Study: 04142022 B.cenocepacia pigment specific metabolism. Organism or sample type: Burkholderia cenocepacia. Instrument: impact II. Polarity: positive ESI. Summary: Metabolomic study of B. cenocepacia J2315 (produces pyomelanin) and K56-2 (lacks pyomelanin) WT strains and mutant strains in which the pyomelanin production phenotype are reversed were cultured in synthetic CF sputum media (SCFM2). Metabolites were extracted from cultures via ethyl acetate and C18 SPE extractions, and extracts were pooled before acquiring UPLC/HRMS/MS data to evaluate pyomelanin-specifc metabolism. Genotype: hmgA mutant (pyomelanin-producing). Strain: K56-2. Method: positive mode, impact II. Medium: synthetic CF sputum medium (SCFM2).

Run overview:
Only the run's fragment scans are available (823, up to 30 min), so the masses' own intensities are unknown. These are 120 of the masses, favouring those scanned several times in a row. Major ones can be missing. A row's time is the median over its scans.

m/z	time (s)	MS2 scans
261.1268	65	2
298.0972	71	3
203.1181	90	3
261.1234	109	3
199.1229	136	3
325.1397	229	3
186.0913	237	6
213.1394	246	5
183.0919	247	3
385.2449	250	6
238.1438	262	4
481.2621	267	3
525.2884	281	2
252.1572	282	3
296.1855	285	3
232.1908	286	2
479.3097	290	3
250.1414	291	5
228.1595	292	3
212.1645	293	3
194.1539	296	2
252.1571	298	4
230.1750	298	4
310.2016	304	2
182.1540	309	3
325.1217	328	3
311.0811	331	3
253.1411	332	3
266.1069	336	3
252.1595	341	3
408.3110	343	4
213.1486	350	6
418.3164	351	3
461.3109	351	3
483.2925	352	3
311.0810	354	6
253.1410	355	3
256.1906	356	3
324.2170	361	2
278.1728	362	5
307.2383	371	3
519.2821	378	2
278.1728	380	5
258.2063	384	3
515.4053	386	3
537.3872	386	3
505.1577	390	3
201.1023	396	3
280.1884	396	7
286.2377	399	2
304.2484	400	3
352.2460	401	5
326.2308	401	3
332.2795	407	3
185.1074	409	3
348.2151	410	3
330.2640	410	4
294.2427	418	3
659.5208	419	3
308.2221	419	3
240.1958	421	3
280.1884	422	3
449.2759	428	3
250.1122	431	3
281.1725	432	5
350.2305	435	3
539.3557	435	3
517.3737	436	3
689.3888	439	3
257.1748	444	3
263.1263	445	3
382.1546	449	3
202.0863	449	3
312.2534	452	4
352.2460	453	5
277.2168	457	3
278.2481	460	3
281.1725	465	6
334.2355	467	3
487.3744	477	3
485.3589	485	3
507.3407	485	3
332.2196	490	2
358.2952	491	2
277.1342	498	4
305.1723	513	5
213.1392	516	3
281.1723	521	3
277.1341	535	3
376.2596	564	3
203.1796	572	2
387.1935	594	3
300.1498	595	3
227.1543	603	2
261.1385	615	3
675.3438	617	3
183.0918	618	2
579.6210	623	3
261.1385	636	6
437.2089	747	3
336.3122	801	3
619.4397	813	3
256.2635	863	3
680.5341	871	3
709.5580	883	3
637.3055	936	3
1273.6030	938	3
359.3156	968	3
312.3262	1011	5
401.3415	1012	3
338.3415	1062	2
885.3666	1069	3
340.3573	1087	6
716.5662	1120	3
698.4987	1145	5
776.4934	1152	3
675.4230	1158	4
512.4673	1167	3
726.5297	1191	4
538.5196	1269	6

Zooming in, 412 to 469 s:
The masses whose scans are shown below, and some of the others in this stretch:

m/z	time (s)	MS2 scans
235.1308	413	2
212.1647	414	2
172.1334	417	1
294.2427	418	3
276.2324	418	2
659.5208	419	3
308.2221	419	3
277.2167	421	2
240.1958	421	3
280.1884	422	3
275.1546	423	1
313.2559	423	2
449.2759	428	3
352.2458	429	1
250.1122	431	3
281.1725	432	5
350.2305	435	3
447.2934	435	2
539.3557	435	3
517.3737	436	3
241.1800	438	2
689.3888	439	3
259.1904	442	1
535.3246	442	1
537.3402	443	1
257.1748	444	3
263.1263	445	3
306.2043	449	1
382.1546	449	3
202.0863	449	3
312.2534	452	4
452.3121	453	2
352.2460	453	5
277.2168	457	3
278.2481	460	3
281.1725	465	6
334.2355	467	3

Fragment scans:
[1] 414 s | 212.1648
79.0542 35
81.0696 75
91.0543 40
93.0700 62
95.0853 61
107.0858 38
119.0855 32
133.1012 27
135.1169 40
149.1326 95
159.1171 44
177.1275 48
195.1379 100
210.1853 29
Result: Ion formula C12H22NO2+; adduct and structure open. Confidence 1.00.
Annotated peaks: 195.1379 = C12H19O2+ (NH3 lost); 177.1275 = C12H17O+ (H2O + NH3 lost); 159.1171 = C12H15+ (2 H2O + NH3 lost); 149.1326 = C11H17+ (CH5NO2 lost); 135.1169 = C10H15+ (C2H7NO2 lost); 133.1012 = C10H13+; 119.0855 = C9H11+; 107.0858 = C8H11+; 95.0853 = C7H11+; 93.0700 = C7H9+; 91.0543 = C7H7+; 81.0696 = C6H9+; 79.0542 = C6H7+

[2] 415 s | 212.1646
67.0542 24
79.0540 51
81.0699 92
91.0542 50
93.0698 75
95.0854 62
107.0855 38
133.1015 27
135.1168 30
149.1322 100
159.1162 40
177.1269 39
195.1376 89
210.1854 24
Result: Ion formula C12H22NO2+; adduct and structure open. Confidence 1.00.
Annotated peaks: 195.1376 = C12H19O2+ (NH3 lost); 177.1269 = C12H17O+ (H2O + NH3 lost); 159.1162 = C12H15+ (2 H2O + NH3 lost); 149.1322 = C11H17+ (CH5NO2 lost); 135.1168 = C10H15+ (C2H7NO2 lost); 133.1015 = C10H13+; 107.0855 = C8H11+; 95.0854 = C7H11+; 93.0698 = C7H9+; 91.0542 = C7H7+; 81.0699 = C6H9+; 79.0540 = C6H7+; 67.0542 = C5H7+

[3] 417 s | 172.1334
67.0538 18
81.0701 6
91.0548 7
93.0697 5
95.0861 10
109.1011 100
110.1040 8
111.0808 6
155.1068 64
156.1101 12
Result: Ion formula C9H18NO2+; adduct and structure open. Confidence 1.00.
Annotated peaks: 155.1068 = C9H15O2+ (NH3 lost); 111.0808 = C7H11O+ (C2H7NO lost); 109.1011 = C8H13+ (CH5NO2 lost); 95.0861 = C7H11+ (C2H7NO2 lost); 93.0697 = C7H9+; 91.0548 = C7H7+; 81.0701 = C6H9+ (C3H9NO2 lost); 67.0538 = C5H7+

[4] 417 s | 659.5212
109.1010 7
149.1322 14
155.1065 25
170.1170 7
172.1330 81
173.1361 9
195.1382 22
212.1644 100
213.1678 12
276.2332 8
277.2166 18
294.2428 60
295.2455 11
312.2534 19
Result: Low-mass fragments fit 172.1330 C9H18NO2+, 155.1065 C9H15O2+, 149.1322 C11H17+, 109.1010 C8H13+. Formula: undetermined. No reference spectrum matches.

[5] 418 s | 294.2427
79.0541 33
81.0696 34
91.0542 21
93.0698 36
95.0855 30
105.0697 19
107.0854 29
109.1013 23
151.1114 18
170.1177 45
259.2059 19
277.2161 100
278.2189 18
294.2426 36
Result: Ion formula C18H32NO2+; adduct and structure open. Confidence 0.97.
Annotated peaks: 294.2426 = C18H32NO2+ precursor; 277.2161 = C18H29O2+ (NH3 lost); 259.2059 = C18H27O+ (H2O + NH3 lost); 170.1177 = C9H16NO2+; 151.1114 = C10H15O+; 109.1013 = C8H13+; 107.0854 = C8H11+; 105.0697 = C8H9+; 95.0855 = C7H11+; 93.0698 = C7H9+; 91.0542 = C7H7+; 81.0696 = C6H9+; 79.0541 = C6H7+

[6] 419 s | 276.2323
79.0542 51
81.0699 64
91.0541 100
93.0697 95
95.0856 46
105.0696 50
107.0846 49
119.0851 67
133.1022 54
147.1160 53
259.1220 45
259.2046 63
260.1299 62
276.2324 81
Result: Ion formula C18H30NO+; adduct and structure open. Confidence 0.97.
Annotated peaks: 276.2324 = C18H30NO+ precursor; 259.2046 = C18H27O+ (NH3 lost); 147.1160 = C11H15+; 119.0851 = C9H11+; 107.0846 = C8H11+; 105.0696 = C8H9+; 95.0856 = C7H11+; 93.0697 = C7H9+; 91.0541 = C7H7+; 81.0699 = C6H9+; 79.0542 = C6H7+

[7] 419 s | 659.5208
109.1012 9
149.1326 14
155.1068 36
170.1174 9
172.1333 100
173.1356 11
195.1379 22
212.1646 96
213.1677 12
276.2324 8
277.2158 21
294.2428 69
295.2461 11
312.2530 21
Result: Low-mass fragments fit 172.1333 C9H18NO2+, 170.1174 C9H16NO2+, 155.1068 C9H15O2+, 149.1326 C11H17+, 109.1012 C8H13+. Formula candidates: C36H71N2O8+, score 0.29. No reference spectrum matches.

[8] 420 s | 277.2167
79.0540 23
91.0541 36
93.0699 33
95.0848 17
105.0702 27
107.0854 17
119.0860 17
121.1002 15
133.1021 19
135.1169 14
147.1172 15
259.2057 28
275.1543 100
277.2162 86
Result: Ion formula C18H29O2+; adduct and structure open. Confidence 1.00.
Annotated peaks: 277.2162 = C18H29O2+ precursor; 259.2057 = C18H27O+ (H2O lost); 147.1172 = C11H15+; 135.1169 = C10H15+; 133.1021 = C10H13+; 121.1002 = C9H13+; 119.0860 = C9H11+; 107.0854 = C8H11+; 105.0702 = C8H9+; 95.0848 = C7H11+; 93.0699 = C7H9+; 91.0541 = C7H7+; 79.0540 = C6H7+

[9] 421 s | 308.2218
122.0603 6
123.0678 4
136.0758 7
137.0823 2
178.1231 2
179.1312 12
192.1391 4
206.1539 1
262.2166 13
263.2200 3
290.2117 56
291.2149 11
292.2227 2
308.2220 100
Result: C18H30NO3+; most likely C18H29NO3 as [M+H]+. No structure assigned. Confidence 1.00. Class: Pyridines and derivatives.
Annotated peaks: 308.2220 = C18H30NO3+ precursor; 290.2117 = C18H28NO2+ (H2O lost); 262.2166 = C17H28NO+ (CH2O2 lost); 192.1391 = C12H18NO+; 179.1312 = C11H17NO+•; 136.0758 = C8H10NO+; 122.0603 = C7H8NO+

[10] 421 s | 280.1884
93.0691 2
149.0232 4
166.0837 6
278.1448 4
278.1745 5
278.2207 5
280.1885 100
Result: C14H27NNaO3+; most likely C14H27NO3 as [M+Na]+. No structure assigned.

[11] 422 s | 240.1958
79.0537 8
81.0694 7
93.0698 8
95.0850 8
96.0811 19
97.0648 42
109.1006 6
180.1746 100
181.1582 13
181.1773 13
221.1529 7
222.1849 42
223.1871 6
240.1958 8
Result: C14H26NO2+; most likely C14H25NO2 as [M+H]+. No structure assigned. Confidence 0.86.
Ranked candidates for C14H25NO2 [M+H]+: N-[(2R,3S,8Z)-3-hydroxydodeca-8,11-dien-2-yl]acetamide, C=CCC=CCCCCC(O)C(C)NC(C)=O, p=0.11; something else, p=0.89
Annotated peaks: 240.1958 = C14H26NO2+ precursor; 222.1849 = C14H24NO+ (H2O lost); 181.1582 = C12H21O+ (C2H5NO lost); 180.1746 = C12H22N+ (C2H4O2 lost); 109.1006 = C8H13+; 97.0648 = C6H9O+; 96.0811 = C6H10N+; 95.0850 = C7H11+; 93.0698 = C7H9+; 81.0694 = C6H9+; 79.0537 = C6H7+

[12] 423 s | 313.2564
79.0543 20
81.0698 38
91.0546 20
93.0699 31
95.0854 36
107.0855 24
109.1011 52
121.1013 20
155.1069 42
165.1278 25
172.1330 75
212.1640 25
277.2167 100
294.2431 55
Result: Low-mass fragments fit 109.1011 C8H13+, 107.0855 C8H11+, 95.0854 C7H11+, 93.0699 C7H9+, 91.0546 C7H7+, 81.0698 C6H9+, 79.0543 C6H7+. Formula: undetermined. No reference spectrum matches.

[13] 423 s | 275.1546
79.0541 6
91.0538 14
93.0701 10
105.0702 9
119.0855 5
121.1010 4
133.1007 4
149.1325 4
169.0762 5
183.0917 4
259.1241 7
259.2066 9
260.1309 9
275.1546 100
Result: Tentative composition C19H19N2+. Confidence 0.55.
Annotated peaks: 275.1546 = C19H19N2+ precursor; 260.1309 = C18H16N2+•; 183.0917 = C12H11N2+ (C7H8 lost); 169.0762 = C11H9N2+; 133.1007 = C10H13+; 121.1010 = C9H13+; 119.0855 = C9H11+; 105.0702 = C8H9+; 93.0701 = C7H9+; 91.0538 = C7H7+; 79.0541 = C6H7+

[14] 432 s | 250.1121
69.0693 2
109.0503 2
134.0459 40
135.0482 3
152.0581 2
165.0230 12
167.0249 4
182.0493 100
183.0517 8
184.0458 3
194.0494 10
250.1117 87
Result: C11H16N5S+; most likely C11H15N5S as [M+H]+. No structure assigned. Confidence 0.98. Class: Imidazopyrimidines.
Ranked candidates for C11H15N5S [M+H]+: N-(3-methylbut-2-enyl)-2-methylsulfanyl-7H-purin-6-amine, CSc1nc(NCC=C(C)C)c2[nH]cnc2n1, p=0.34; something else, p=0.66
Annotated peaks: 250.1117 = C11H16N5S+ precursor; 194.0494 = C7H8N5S+ (C4H8 lost); 182.0493 = C6H8N5S+ (C5H8 lost); 165.0230 = C6H5N4S+ (C5H11N lost); 134.0459 = C5H4N5+

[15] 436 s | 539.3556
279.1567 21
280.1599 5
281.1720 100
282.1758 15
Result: Ion formula C28H52NaO8+; adduct and structure open. Confidence 1.00.
Annotated peaks: 281.1720 = C14H26NaO4+; 279.1567 = C14H24NaO4+

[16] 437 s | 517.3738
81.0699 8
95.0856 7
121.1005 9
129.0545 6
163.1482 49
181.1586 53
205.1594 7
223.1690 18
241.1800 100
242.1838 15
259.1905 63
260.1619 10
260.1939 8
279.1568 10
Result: Ion formula C28H53O8+; adduct and structure open. Confidence 0.97.
Annotated peaks: 259.1905 = C14H27O4+; 241.1800 = C14H25O3+; 223.1690 = C14H23O2+; 205.1594 = C14H21O+; 181.1586 = C12H21O+; 163.1482 = C12H19+; 129.0545 = C6H9O3+; 121.1005 = C9H13+; 95.0856 = C7H11+; 81.0699 = C6H9+

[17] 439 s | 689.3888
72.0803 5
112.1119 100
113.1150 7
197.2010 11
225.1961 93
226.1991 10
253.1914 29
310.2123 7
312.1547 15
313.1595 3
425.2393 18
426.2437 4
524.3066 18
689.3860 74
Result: C34H53N6O9+; most likely C34H52N6O9 as [M+H]+. No structure assigned. Confidence 0.84.
Annotated peaks: 689.3860 = C34H53N6O9+ precursor; 524.3066 = C25H42N5O7+; 425.2393 = C20H33N4O6+; 312.1547 = C14H22N3O5+; 310.2123 = C16H28N3O3+; 253.1914 = C14H25N2O2+; 225.1961 = C13H25N2O+; 197.2010 = C12H25N2+; 112.1119 = C7H14N+; 72.0803 = C4H10N+

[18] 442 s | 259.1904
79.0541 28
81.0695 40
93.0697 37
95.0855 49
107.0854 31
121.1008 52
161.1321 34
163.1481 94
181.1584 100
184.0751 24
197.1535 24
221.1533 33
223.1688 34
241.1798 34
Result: C14H27O4+; most likely C14H26O4 as [M+H]+. No structure assigned. Confidence 0.91.
Annotated peaks: 241.1798 = C14H25O3+ (H2O lost); 223.1688 = C14H23O2+ (2 H2O lost); 197.1535 = C12H21O2+ (C2H6O2 lost); 181.1584 = C12H21O+ (C2H6O3 lost); 163.1481 = C12H19+; 161.1321 = C12H17+; 121.1008 = C9H13+; 107.0854 = C8H11+; 95.0855 = C7H11+; 93.0697 = C7H9+; 81.0695 = C6H9+; 79.0541 = C6H7+

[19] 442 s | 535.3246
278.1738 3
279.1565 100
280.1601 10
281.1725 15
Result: Ion formula C28H48NaO8+; adduct and structure open. Confidence 0.99.
Annotated peaks: 281.1725 = C14H26NaO4+; 279.1565 = C14H24NaO4+

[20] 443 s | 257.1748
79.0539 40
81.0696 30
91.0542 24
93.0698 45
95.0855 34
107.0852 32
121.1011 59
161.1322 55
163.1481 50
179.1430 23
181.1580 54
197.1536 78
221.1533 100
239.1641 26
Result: C14H25O4+; most likely C14H24O4 as [M+H]+. No structure assigned. Confidence 0.77.
Annotated peaks: 239.1641 = C14H23O3+ (H2O lost); 221.1533 = C14H21O2+ (2 H2O lost); 197.1536 = C12H21O2+ (C2H4O2 lost); 181.1580 = C12H21O+ (C2H4O3 lost); 179.1430 = C12H19O+ (C2H6O3 lost); 163.1481 = C12H19+ (C2H6O4 lost); 161.1322 = C12H17+; 121.1011 = C9H13+; 107.0852 = C8H11+; 95.0855 = C7H11+; 93.0698 = C7H9+; 91.0542 = C7H7+; 81.0696 = C6H9+; 79.0539 = C6H7+

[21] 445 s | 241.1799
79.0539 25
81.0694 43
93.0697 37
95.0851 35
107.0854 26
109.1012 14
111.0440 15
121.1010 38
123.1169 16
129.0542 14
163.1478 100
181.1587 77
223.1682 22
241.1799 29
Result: Comes out with scan 18, and the two masses fit one molecule, C14H26O4, as [M+H]+ there and [M+H-H2O]+ here. So this ion is probably C14H25O3+.
Annotated peaks: 241.1799 = C14H25O3+ precursor; 223.1682 = C14H23O2+ (H2O lost); 181.1587 = C12H21O+ (C2H4O2 lost); 163.1478 = C12H19+ (C2H6O3 lost); 123.1169 = C9H15+; 121.1010 = C9H13+; 109.1012 = C8H13+; 107.0854 = C8H11+; 95.0851 = C7H11+; 93.0697 = C7H9+; 81.0694 = C6H9+; 79.0539 = C6H7+

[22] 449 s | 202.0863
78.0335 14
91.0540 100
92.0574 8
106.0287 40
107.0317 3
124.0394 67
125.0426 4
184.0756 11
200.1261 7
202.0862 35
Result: Ion formula C12H12NO2+; adduct and structure open. Confidence 1.00.
Annotated peaks: 202.0862 = C12H12NO2+ precursor; 184.0756 = C12H10NO+ (H2O lost); 124.0394 = C6H6NO2+ (C6H6 lost); 106.0287 = C6H4NO+ (C6H8O lost); 91.0540 = C7H7+; 78.0335 = C5H4N+

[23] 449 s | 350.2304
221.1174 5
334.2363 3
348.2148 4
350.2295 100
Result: Tentative composition C18H33NNaO4+.

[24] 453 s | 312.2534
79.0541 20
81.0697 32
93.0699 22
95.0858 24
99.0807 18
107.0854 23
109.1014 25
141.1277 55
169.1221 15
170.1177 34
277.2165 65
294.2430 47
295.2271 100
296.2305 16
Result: Ion formula C18H34NO3+; adduct and structure open. Confidence 1.00.
Annotated peaks: 295.2271 = C18H31O3+ (NH3 lost); 294.2430 = C18H32NO2+ (H2O lost); 277.2165 = C18H29O2+ (H2O + NH3 lost); 170.1177 = C9H16NO2+; 169.1221 = C10H17O2+; 141.1277 = C9H17O+; 109.1014 = C8H13+; 107.0854 = C8H11+; 99.0807 = C6H11O+; 95.0858 = C7H11+; 93.0699 = C7H9+; 81.0697 = C6H9+; 79.0541 = C6H7+

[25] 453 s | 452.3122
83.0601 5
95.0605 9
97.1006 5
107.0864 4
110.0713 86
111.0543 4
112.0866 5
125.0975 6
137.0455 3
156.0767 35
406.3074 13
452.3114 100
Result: C24H42N3O5+; most likely C24H41N3O5 as [M+H]+. No structure assigned. Confidence 0.91. Class: Carboxylic acids and derivatives.
Ranked candidates for C24H41N3O5 [M+H]+: O=C(O)CCCCCCCCCCCCCCCCC(=O)NC(Cc1cnc[nH]1)C(=O)O (in silico), p=0.09; O=C(CCCCCCCC1OC1CCCCCCCCO)NC(Cc1cnc[nH]1)C(=O)O (in silico), p=0.05; something else, p=0.86
Annotated peaks: 452.3114 = C24H42N3O5+ precursor; 406.3074 = C23H40N3O3+ (CH2O2 lost); 156.0767 = C6H10N3O2+; 112.0866 = C5H10N3+; 111.0543 = C5H7N2O+; 110.0713 = C5H8N3+; 107.0864 = C8H11+; 97.1006 = C7H13+; 95.0605 = C5H7N2+; 83.0601 = C4H7N2+

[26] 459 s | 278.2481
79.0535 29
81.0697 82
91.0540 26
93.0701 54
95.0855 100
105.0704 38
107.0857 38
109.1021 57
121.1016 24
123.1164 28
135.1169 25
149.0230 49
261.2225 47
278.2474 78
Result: Ion formula C18H32NO+; adduct and structure open. Confidence 0.93.
Annotated peaks: 278.2474 = C18H32NO+ precursor; 135.1169 = C10H15+; 123.1164 = C9H15+; 121.1016 = C9H13+; 109.1021 = C8H13+; 107.0857 = C8H11+; 105.0704 = C8H9+; 95.0855 = C7H11+; 93.0701 = C7H9+; 91.0540 = C7H7+; 81.0697 = C6H9+; 79.0535 = C6H7+

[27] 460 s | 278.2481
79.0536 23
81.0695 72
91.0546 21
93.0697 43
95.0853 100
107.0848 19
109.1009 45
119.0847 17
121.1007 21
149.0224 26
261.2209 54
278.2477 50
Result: Ion formula C18H32NO+; adduct and structure open. Confidence 0.93.
Annotated peaks: 278.2477 = C18H32NO+ precursor; 261.2209 = C18H29O+ (NH3 lost); 121.1007 = C9H13+; 119.0847 = C9H11+; 109.1009 = C8H13+; 107.0848 = C8H11+; 95.0853 = C7H11+; 93.0697 = C7H9+; 91.0546 = C7H7+; 81.0695 = C6H9+; 79.0536 = C6H7+

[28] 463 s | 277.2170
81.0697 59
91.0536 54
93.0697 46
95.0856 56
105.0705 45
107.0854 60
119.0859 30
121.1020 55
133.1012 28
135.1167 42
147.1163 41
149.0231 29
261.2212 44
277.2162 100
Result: Ion formula C18H29O2+; adduct and structure open. Confidence 1.00.
Annotated peaks: 277.2162 = C18H29O2+ precursor; 147.1163 = C11H15+; 135.1167 = C10H15+; 133.1012 = C10H13+; 121.1020 = C9H13+; 119.0859 = C9H11+; 107.0854 = C8H11+; 105.0705 = C8H9+; 95.0856 = C7H11+; 93.0697 = C7H9+; 91.0536 = C7H7+; 81.0697 = C6H9+

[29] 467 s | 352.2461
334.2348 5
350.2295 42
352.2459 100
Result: Tentative composition C18H35NNaO4+.

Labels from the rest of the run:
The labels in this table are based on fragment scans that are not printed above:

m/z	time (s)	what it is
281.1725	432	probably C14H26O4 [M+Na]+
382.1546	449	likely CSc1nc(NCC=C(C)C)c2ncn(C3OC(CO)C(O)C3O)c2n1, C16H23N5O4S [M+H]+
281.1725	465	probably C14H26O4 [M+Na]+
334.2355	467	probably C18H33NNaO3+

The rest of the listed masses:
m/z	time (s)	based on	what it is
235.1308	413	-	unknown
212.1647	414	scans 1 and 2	C12H22NO2+
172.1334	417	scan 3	C9H18NO2+
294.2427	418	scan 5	C18H32NO2+
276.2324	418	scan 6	C18H30NO+
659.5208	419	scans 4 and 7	unknown
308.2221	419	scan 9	probably C18H29NO3 [M+H]+
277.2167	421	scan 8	C18H29O2+
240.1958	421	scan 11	probably C14H25NO2 [M+H]+
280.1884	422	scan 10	probably C14H27NO3 [M+Na]+
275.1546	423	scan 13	tentatively C19H19N2+
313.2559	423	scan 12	unknown
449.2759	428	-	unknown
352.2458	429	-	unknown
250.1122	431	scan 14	probably C11H15N5S [M+H]+
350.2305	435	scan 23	tentatively C18H33NNaO4+
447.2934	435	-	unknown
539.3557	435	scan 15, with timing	probably [2M+Na]+ of the molecule that gives 281.1725 (C14H26O4)
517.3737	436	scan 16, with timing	probably [2M+H]+ of the molecule that gives 281.1725 (C14H26O4)
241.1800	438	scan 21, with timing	probably [M+H-H2O]+ of the molecule that gives 259.1904 (C14H26O4)
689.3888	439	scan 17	probably C34H52N6O9 [M+H]+
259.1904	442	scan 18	probably C14H26O4 [M+H]+
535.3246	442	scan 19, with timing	probably [2M+Na]+ of the molecule that gives 257.1748 (C14H24O4)
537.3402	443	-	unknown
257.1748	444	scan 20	probably C14H24O4 [M+H]+
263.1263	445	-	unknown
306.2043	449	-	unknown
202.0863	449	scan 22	C12H12NO2+
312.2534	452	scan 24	C18H34NO3+
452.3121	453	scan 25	probably C24H41N3O5 [M+H]+
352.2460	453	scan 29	tentatively C18H35NNaO4+
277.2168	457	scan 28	C18H29O2+
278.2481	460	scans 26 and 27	C18H32NO+

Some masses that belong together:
- At 432 s, 3 masses probably come from one molecule, C14H26O4: 281.1725 [M+Na]+, 517.3737 [2M+H]+ and 539.3557 [2M+Na]+.
- At 442 s, 2 masses probably come from one molecule, C14H26O4: 259.1904 [M+H]+ and 241.1800 [M+H-H2O]+.
- At 444 s, 2 masses probably come from one molecule, C14H24O4: 257.1748 [M+H]+ and 535.3246 [2M+Na]+.